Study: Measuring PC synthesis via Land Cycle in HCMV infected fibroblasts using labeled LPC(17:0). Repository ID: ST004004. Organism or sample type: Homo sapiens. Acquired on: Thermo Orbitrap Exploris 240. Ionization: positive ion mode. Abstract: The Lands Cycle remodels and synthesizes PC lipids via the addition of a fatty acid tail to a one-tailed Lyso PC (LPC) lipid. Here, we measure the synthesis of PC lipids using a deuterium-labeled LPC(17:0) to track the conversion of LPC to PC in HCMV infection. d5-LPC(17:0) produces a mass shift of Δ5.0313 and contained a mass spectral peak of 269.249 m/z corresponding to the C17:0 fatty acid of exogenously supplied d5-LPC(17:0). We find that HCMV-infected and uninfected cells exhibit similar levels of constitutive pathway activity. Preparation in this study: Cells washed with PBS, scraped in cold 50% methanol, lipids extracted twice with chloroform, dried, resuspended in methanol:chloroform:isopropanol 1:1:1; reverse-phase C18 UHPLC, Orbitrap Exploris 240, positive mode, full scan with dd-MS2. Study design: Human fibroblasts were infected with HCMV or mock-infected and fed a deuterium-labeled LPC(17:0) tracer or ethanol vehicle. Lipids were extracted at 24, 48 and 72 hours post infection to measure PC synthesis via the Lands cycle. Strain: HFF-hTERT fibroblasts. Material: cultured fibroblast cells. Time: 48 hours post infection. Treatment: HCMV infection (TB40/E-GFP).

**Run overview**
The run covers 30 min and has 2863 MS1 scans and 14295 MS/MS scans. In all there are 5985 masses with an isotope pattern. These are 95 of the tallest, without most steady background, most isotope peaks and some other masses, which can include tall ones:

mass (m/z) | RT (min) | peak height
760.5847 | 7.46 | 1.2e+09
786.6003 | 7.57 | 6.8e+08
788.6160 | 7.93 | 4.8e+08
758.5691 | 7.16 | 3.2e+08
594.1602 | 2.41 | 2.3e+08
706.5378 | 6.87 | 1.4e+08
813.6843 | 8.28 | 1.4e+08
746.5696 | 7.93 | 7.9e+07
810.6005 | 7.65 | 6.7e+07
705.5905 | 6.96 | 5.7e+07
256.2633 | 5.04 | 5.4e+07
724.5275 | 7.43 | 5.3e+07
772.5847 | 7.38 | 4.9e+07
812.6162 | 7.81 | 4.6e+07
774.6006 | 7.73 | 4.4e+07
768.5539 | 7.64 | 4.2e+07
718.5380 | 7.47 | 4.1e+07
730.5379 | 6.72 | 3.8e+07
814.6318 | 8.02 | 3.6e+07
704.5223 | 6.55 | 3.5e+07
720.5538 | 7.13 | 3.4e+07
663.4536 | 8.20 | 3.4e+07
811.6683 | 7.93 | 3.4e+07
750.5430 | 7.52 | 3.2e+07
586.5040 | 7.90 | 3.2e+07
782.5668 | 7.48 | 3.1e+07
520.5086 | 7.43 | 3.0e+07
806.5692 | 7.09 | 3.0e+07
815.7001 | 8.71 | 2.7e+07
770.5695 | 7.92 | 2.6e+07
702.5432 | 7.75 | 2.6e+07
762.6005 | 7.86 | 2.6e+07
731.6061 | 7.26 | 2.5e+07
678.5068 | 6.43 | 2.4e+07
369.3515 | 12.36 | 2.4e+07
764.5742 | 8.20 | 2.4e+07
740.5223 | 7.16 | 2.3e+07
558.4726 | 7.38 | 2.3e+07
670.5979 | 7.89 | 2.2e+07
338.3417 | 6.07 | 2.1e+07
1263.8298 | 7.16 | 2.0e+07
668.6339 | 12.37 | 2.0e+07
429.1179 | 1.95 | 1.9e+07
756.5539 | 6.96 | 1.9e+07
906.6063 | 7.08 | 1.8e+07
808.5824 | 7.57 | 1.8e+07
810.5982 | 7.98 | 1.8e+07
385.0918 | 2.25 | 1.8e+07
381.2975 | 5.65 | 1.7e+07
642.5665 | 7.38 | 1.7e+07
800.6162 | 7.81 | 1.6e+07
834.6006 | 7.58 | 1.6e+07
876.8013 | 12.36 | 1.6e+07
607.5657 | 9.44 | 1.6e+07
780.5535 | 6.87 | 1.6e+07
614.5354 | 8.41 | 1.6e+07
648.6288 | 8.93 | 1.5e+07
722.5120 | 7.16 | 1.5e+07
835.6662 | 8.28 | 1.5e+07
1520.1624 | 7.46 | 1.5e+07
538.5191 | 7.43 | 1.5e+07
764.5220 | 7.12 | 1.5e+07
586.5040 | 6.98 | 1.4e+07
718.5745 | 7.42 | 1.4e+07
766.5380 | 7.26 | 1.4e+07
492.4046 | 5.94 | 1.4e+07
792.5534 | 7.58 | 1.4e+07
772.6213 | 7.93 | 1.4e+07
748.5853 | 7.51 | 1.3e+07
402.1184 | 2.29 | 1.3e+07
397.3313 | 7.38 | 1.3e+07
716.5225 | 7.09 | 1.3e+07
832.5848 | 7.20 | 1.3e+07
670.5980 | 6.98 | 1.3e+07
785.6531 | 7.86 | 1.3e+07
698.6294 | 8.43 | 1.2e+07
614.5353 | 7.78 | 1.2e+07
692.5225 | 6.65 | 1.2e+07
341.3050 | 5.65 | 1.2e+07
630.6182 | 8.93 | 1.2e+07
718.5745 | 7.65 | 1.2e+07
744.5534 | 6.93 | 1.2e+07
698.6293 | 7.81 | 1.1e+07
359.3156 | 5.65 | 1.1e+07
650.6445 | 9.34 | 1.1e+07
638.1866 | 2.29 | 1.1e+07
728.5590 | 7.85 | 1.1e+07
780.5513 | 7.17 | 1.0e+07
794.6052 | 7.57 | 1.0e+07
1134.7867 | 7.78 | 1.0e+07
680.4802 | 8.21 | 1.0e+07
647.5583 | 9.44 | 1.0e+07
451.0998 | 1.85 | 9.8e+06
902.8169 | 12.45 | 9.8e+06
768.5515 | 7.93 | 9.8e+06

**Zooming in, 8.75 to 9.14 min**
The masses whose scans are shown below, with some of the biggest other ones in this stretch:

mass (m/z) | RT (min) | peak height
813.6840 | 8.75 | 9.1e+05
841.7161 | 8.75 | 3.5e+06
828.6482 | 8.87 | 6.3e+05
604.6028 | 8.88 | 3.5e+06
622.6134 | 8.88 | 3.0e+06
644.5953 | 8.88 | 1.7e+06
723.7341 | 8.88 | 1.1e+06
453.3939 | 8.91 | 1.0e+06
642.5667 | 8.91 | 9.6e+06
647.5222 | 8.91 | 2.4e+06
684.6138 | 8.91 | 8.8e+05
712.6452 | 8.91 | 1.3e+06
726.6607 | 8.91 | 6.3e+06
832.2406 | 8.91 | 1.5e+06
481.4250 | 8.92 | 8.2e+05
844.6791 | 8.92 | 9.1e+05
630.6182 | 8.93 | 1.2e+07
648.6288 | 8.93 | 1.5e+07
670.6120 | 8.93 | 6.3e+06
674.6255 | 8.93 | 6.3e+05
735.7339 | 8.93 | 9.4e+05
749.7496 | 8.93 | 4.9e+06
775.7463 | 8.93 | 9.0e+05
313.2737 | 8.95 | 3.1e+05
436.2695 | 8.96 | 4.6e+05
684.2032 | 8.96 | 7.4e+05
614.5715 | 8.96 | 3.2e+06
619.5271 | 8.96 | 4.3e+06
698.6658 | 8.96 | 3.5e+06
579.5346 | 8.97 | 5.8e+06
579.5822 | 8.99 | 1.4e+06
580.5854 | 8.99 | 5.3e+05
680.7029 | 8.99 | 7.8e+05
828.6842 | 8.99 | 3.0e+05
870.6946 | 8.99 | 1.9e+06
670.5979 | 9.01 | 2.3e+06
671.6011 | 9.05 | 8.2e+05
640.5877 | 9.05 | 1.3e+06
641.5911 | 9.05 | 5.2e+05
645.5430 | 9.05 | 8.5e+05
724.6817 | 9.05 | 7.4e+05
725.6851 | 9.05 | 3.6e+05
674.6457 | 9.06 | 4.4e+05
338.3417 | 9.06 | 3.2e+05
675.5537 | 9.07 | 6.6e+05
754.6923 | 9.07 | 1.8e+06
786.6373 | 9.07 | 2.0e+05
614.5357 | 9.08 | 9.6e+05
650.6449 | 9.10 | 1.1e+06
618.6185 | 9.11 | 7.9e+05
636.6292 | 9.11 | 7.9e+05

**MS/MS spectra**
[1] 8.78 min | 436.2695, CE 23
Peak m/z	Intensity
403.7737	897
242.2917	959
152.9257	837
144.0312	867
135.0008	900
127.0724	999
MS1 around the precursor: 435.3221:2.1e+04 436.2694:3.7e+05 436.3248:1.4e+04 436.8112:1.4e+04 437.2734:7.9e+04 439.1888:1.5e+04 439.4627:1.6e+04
Ion formula probably C24H38NO6+. This scan alone may not settle the call. Some main peaks are unassigned, so the spectrum may be mixed.

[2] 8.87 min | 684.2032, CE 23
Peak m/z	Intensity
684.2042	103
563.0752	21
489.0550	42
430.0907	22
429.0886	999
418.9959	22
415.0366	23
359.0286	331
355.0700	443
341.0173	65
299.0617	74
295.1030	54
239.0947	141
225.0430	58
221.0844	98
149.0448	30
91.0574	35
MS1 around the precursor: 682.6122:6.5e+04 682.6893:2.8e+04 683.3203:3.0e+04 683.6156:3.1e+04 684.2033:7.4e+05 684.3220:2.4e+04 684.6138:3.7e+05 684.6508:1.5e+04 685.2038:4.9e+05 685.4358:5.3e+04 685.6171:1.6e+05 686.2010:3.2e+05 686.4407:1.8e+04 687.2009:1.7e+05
Likely siloxane background ion.

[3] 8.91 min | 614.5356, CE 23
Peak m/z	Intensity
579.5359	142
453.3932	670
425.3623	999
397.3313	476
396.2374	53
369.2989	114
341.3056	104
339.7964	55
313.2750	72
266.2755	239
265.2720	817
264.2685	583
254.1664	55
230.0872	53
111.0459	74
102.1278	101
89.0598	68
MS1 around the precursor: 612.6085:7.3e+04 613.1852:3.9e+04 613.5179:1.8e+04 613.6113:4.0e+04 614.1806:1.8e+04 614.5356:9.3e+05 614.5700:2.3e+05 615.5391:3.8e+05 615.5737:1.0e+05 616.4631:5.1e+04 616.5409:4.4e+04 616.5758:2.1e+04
Ion formula C36H72NO6+; adduct and structure open. Likely class: Glycerolipids.
Fragment ions:
  m/z 264.2685 C18H34N+
  m/z 341.3056 C21H41O3+
  m/z 369.2989 C22H41O4+
  m/z 397.3313 C24H45O4+
  m/z 425.3623 C26H49O4+
  m/z 453.3932 C28H53O4+

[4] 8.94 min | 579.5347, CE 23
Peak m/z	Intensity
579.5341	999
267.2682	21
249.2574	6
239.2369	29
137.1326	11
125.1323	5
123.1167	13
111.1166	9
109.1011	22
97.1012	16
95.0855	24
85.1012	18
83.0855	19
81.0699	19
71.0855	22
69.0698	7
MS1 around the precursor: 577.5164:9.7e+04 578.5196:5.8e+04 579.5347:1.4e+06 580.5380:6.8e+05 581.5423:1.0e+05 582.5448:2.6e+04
Ion formula C37H71O4+; adduct and structure open.
Fragment ions:
  m/z 69.0698 C5H9+
  m/z 71.0855 C5H11+
  m/z 81.0699 C6H9+
  m/z 83.0855 C6H11+
  m/z 85.1012 C6H13+
  m/z 95.0855 C7H11+
  m/z 97.1012 C7H13+
  m/z 109.1011 C8H13+
  m/z 111.1166 C8H15+
  m/z 123.1167 C9H15+
  m/z 125.1323 C9H17+
  m/z 137.1326 C10H17+
  m/z 239.2369 C16H31O+
  m/z 249.2574 C18H33+
  m/z 267.2682 C18H35O+
  m/z 579.5341 C37H71O4+ precursor

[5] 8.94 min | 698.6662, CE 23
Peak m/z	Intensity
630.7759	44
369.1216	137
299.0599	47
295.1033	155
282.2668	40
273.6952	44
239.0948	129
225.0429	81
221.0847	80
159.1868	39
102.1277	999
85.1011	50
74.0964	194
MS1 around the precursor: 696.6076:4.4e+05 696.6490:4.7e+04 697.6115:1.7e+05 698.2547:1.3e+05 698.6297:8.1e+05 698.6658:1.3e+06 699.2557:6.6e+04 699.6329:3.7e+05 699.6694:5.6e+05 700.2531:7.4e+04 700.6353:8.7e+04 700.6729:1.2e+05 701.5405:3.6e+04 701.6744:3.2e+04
Ion formula C43H88NO5+; adduct and structure open.
Fragment ions:
  m/z 85.1011 C6H13+

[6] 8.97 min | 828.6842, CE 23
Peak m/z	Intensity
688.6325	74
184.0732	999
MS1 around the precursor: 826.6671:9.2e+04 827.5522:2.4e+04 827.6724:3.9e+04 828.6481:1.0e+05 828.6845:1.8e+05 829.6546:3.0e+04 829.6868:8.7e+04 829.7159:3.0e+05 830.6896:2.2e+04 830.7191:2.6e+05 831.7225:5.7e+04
Level 3: PC O-40:2 | C48H94NO7P | [M+H]+. Sum composition; the individual chains are not resolved.
Fragment ions:
  m/z 184.0732 C5H15NO4P+

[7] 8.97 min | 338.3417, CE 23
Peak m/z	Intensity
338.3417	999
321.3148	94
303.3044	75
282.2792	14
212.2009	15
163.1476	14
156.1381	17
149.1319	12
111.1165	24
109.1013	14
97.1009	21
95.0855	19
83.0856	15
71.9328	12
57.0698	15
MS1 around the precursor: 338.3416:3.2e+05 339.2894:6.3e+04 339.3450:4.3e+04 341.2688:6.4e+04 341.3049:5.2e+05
A weak lead: FA 22:1 amide, C22H43NO, [M+H]+.
Fragment ions:
  m/z 57.0698 C4H9+
  m/z 83.0856 C6H11+
  m/z 95.0855 C7H11+
  m/z 97.1009 C7H13+
  m/z 109.1013 C8H13+
  m/z 111.1165 C8H15+
  m/z 149.1319 C11H17+
  m/z 156.1381 C9H18NO+
  m/z 163.1476 C12H19+
  m/z 212.2009 C13H26NO+
  m/z 282.2792 C18H36NO+ loss of C4H8
  m/z 303.3044 C22H39+ loss of H2O + NH3
  m/z 321.3148 C22H41O+ loss of NH3
  m/z 338.3417 C22H44NO+ precursor

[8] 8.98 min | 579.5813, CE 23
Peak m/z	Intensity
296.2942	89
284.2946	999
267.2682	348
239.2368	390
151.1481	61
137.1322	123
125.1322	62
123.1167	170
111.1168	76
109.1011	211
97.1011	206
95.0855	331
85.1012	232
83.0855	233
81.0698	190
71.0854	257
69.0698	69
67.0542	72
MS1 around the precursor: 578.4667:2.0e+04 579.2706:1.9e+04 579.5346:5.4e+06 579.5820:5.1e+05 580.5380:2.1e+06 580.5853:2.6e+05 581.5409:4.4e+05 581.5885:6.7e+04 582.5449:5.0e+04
Ion formula probably C37H75N2O2+. The spectrum may be mixed.
Possible structures for C37H74N2O2 [M+H]+ (probability):
  N-[(octadecanoylamino)methyl]octadecanamide, CCCCCCCCCCCCCCCCCC(=O)NCNC(=O)CCCCCCCCCCCCCCCCC (0.39)
  CC(C)CCCCCCCCCCCCCCC(=O)NCNC(=O)CCCCCCCCCCCCCCC(C)C (0.07)
  something else (0.54)
Fragment ions:
  m/z 67.0542 C5H7+
  m/z 69.0698 C5H9+
  m/z 71.0854 C5H11+
  m/z 81.0698 C6H9+
  m/z 83.0855 C6H11+
  m/z 85.1012 C6H13+
  m/z 95.0855 C7H11+
  m/z 97.1011 C7H13+
  m/z 109.1011 C8H13+
  m/z 111.1168 C8H15+
  m/z 123.1167 C9H15+
  m/z 125.1322 C9H17+
  m/z 137.1322 C10H17+
  m/z 151.1481 C11H19+
  m/z 239.2368 C16H31O+
  m/z 267.2682 C18H35O+
  m/z 284.2946 C18H38NO+
  m/z 296.2942 C19H38NO+

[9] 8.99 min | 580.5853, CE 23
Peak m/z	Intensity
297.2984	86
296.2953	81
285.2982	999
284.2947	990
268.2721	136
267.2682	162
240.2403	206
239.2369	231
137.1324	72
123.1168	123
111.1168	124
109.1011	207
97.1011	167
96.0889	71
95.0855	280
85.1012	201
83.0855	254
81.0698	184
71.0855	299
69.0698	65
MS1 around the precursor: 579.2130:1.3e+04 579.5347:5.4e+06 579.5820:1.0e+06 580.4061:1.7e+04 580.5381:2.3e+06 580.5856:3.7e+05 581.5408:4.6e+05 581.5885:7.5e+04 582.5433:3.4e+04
Not annotated. The spectrum may be mixed.

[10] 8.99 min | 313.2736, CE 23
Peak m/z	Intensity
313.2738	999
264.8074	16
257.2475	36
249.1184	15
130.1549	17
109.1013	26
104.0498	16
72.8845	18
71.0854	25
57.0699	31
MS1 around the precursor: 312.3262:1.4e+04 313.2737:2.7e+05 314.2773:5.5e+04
Ion formula C19H37O3+; adduct and structure open. May be an in-source fragment.
Fragment ions:
  m/z 57.0699 C4H9+
  m/z 71.0854 C5H11+
  m/z 109.1013 C8H13+
  m/z 257.2475 C16H33O2+ loss of C3H4O
  m/z 313.2738 C19H37O3+ precursor

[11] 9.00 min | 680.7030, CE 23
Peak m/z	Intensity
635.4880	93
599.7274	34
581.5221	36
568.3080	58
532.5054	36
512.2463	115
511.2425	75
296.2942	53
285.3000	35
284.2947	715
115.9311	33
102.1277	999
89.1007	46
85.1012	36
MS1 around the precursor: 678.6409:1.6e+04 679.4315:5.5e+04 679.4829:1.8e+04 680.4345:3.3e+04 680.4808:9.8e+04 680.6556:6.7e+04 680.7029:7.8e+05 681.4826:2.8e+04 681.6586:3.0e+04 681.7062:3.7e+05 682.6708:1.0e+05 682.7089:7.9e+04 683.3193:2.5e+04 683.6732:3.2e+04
Tentative formulas, best first: C43H90N3O2+, score 0.24.

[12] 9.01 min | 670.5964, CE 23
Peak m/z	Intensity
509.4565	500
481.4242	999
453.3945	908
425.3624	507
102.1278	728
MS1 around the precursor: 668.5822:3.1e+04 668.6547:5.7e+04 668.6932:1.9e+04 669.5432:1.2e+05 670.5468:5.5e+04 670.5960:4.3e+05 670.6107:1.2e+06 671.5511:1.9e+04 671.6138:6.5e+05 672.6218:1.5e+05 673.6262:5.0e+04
Ion formula C40H80NO6+; adduct and structure open. Likely class: Glycerolipids.
Fragment ions:
  m/z 425.3624 C26H49O4+
  m/z 453.3945 C28H53O4+
  m/z 481.4242 C30H57O4+
  m/z 509.4565 C32H61O4+

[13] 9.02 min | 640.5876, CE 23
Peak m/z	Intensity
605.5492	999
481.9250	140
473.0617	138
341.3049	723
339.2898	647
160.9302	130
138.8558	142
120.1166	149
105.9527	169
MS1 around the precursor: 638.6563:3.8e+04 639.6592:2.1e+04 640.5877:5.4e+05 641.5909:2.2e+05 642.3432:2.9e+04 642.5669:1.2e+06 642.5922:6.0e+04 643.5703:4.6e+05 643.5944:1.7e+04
Level 3: DG 18:0_18:1 | C39H74O5 | [M+NH4]+. Chain lengths come from the fragments; sn-positions and double-bond positions are open.
Fragment ions:
  m/z 339.2898 C21H39O3+
  m/z 341.3049 C21H41O3+
  m/z 605.5492 C39H73O4+ loss of H2O + NH3

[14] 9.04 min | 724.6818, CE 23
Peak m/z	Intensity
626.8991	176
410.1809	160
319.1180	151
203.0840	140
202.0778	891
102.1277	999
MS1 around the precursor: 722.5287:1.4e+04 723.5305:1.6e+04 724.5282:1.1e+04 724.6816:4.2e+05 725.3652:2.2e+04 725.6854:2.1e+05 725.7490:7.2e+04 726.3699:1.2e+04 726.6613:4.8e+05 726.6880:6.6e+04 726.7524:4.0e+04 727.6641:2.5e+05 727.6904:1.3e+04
Ion formula probably C45H90NO5+.

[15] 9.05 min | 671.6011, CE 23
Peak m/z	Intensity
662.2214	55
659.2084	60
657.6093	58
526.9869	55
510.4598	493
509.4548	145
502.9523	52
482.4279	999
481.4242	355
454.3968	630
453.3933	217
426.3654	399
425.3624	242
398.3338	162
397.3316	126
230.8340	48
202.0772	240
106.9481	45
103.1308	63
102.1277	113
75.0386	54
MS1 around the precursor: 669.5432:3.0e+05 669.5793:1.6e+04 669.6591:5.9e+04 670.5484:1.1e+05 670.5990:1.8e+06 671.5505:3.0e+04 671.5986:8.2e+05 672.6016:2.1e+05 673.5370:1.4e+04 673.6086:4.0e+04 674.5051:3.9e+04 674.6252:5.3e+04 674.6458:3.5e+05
Ion formula C40H80NO6+; adduct and structure open. What was isolated is the M+1 isotope of that ion.

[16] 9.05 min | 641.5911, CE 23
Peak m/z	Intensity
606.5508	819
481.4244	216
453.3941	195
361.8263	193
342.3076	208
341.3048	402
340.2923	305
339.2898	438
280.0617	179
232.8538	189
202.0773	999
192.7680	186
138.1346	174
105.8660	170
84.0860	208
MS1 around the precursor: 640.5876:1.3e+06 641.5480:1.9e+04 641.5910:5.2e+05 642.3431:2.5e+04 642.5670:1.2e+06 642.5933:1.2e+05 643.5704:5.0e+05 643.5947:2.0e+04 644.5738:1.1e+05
Ion formula C39H78NO5+; adduct and structure open. What was isolated is the M+1 isotope of that ion.

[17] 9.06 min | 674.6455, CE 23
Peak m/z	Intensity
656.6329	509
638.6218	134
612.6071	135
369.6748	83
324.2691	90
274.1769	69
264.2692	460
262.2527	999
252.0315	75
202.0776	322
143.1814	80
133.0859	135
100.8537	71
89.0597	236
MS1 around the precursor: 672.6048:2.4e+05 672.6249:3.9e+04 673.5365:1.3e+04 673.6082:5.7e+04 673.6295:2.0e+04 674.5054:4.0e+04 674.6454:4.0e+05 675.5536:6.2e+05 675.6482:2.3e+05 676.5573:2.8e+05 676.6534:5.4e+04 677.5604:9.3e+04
A weak lead: Cer 44:3;O2, C44H83NO3, [M+H]+.
Fragment ions:
  m/z 262.2527 C18H32N+
  m/z 264.2692 C18H34N+
  m/z 324.2691 C23H34N+
  m/z 612.6071 C42H78NO+ loss of C2H6O2
  m/z 638.6218 C44H80NO+ loss of 2 H2O
  m/z 656.6329 C44H82NO2+ loss of H2O

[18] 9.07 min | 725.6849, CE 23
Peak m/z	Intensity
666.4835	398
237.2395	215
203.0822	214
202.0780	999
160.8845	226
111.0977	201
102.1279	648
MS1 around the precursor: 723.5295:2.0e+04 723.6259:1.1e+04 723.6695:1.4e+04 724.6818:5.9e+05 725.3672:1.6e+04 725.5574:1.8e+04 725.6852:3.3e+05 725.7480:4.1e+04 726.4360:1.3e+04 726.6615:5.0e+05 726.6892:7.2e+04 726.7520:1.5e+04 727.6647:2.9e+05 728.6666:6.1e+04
Ion formula probably C45H90NO5+. What was isolated is the M+1 isotope of that ion.

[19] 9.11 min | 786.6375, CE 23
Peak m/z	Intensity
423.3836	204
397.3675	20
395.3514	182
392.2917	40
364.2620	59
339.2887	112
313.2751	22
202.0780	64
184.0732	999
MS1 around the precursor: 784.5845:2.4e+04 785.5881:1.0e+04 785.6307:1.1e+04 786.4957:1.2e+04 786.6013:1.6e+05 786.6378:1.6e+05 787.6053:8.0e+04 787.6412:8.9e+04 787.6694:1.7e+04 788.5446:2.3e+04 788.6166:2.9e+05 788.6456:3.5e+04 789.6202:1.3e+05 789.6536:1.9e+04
Ion formula C45H89NO7P+; adduct and structure open.
Fragment ions:
  m/z 184.0732 C5H15NO4P+
  m/z 339.2887 C21H39O3+
  m/z 364.2620 C18H39NO4P+
  m/z 392.2917 C20H43NO4P+
  m/z 395.3514 C25H47O3+
  m/z 423.3836 C27H51O3+

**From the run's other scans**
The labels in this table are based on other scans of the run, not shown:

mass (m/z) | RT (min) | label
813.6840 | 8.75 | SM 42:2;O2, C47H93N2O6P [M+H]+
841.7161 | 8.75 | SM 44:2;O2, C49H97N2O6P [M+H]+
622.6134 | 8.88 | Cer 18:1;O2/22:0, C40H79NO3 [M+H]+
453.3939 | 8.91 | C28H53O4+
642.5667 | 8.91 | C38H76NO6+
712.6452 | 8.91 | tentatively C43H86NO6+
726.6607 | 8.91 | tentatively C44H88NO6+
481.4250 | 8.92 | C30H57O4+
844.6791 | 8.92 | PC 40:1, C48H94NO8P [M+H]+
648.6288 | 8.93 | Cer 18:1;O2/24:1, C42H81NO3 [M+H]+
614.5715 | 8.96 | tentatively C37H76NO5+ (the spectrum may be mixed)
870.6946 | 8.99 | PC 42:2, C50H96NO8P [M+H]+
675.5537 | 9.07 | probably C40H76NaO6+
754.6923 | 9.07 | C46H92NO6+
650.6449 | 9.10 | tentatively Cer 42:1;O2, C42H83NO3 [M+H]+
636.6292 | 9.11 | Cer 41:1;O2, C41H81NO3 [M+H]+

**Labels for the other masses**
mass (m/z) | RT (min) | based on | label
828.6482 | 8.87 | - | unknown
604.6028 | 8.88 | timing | probably [M+H-H2O]+ of the molecule that gives 622.6134 (Cer 18:1;O2/22:0)
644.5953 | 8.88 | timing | probably [M+Na]+ of the molecule that gives 622.6134 (Cer 18:1;O2/22:0)
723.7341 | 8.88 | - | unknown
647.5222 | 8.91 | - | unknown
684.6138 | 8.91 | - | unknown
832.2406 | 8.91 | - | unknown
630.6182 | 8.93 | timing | probably [M+H-H2O]+ of the molecule that gives 648.6288 (Cer 18:1;O2/24:1)
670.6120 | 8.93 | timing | probably [M+Na]+ of the molecule that gives 648.6288 (Cer 18:1;O2/24:1)
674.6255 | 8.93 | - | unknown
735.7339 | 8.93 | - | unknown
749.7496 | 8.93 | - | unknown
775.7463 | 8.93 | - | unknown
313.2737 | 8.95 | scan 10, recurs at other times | C19H37O3+ (perhaps background, or a peak's tail)
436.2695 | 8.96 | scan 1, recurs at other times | tentatively C24H38NO6+ (the spectrum may be mixed) (perhaps background, or a peak's tail)
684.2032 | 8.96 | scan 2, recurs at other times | probably a siloxane background ion (perhaps background, or a peak's tail)
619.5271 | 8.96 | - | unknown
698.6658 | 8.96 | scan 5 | C43H88NO5+
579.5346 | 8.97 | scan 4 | C37H71O4+
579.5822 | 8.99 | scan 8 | tentatively C37H75N2O2+ (the spectrum may be mixed)
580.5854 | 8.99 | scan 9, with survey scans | probably an isotope peak of 579.5822
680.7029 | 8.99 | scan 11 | unknown
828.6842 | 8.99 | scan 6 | PC O-40:2, C48H94NO7P [M+H]+
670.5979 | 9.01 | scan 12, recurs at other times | C40H80NO6+ (perhaps background, or a peak's tail)
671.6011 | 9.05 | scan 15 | perhaps an isotope peak of C40H80NO6+
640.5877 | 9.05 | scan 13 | DG 18:0_18:1, C39H74O5 [M+NH4]+
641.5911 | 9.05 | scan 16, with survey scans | probably an isotope peak of 640.5877
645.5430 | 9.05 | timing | probably [M+Na]+ of the molecule that gives 640.5877 (DG 18:0_18:1)
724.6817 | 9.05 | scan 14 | tentatively C45H90NO5+
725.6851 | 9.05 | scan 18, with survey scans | probably an isotope peak of 724.6817
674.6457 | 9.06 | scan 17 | tentatively Cer 44:3;O2, C44H83NO3 [M+H]+
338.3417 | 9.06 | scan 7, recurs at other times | tentatively FA 22:1 amide, C22H43NO [M+H]+, usually a lab contaminant (perhaps background, or a peak's tail)
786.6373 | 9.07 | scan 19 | C45H89NO7P+
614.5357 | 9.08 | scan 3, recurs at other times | C36H72NO6+ (perhaps background, or a peak's tail)
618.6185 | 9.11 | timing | probably [M+H-H2O]+ of the molecule that gives 636.6292 (Cer 41:1;O2)

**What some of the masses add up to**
- At 8.88 min, 3 masses probably come from one molecule, Cer 18:1;O2/22:0 (C40H79NO3): 622.6134 [M+H]+, 644.5953 [M+Na]+ and 604.6028 [M+H-H2O]+.
- At 8.93 min, 3 masses probably come from one molecule, Cer 18:1;O2/24:1 (C42H81NO3): 648.6288 [M+H]+, 670.6120 [M+Na]+ and 630.6182 [M+H-H2O]+.
- At 9.05 min, 2 masses probably come from one molecule, DG 18:0_18:1 (C39H74O5): 640.5877 [M+NH4]+ and 645.5430 [M+Na]+.
- At 9.11 min, 2 masses probably come from one molecule, Cer 41:1;O2 (C41H81NO3): 636.6292 [M+H]+ and 618.6185 [M+H-H2O]+.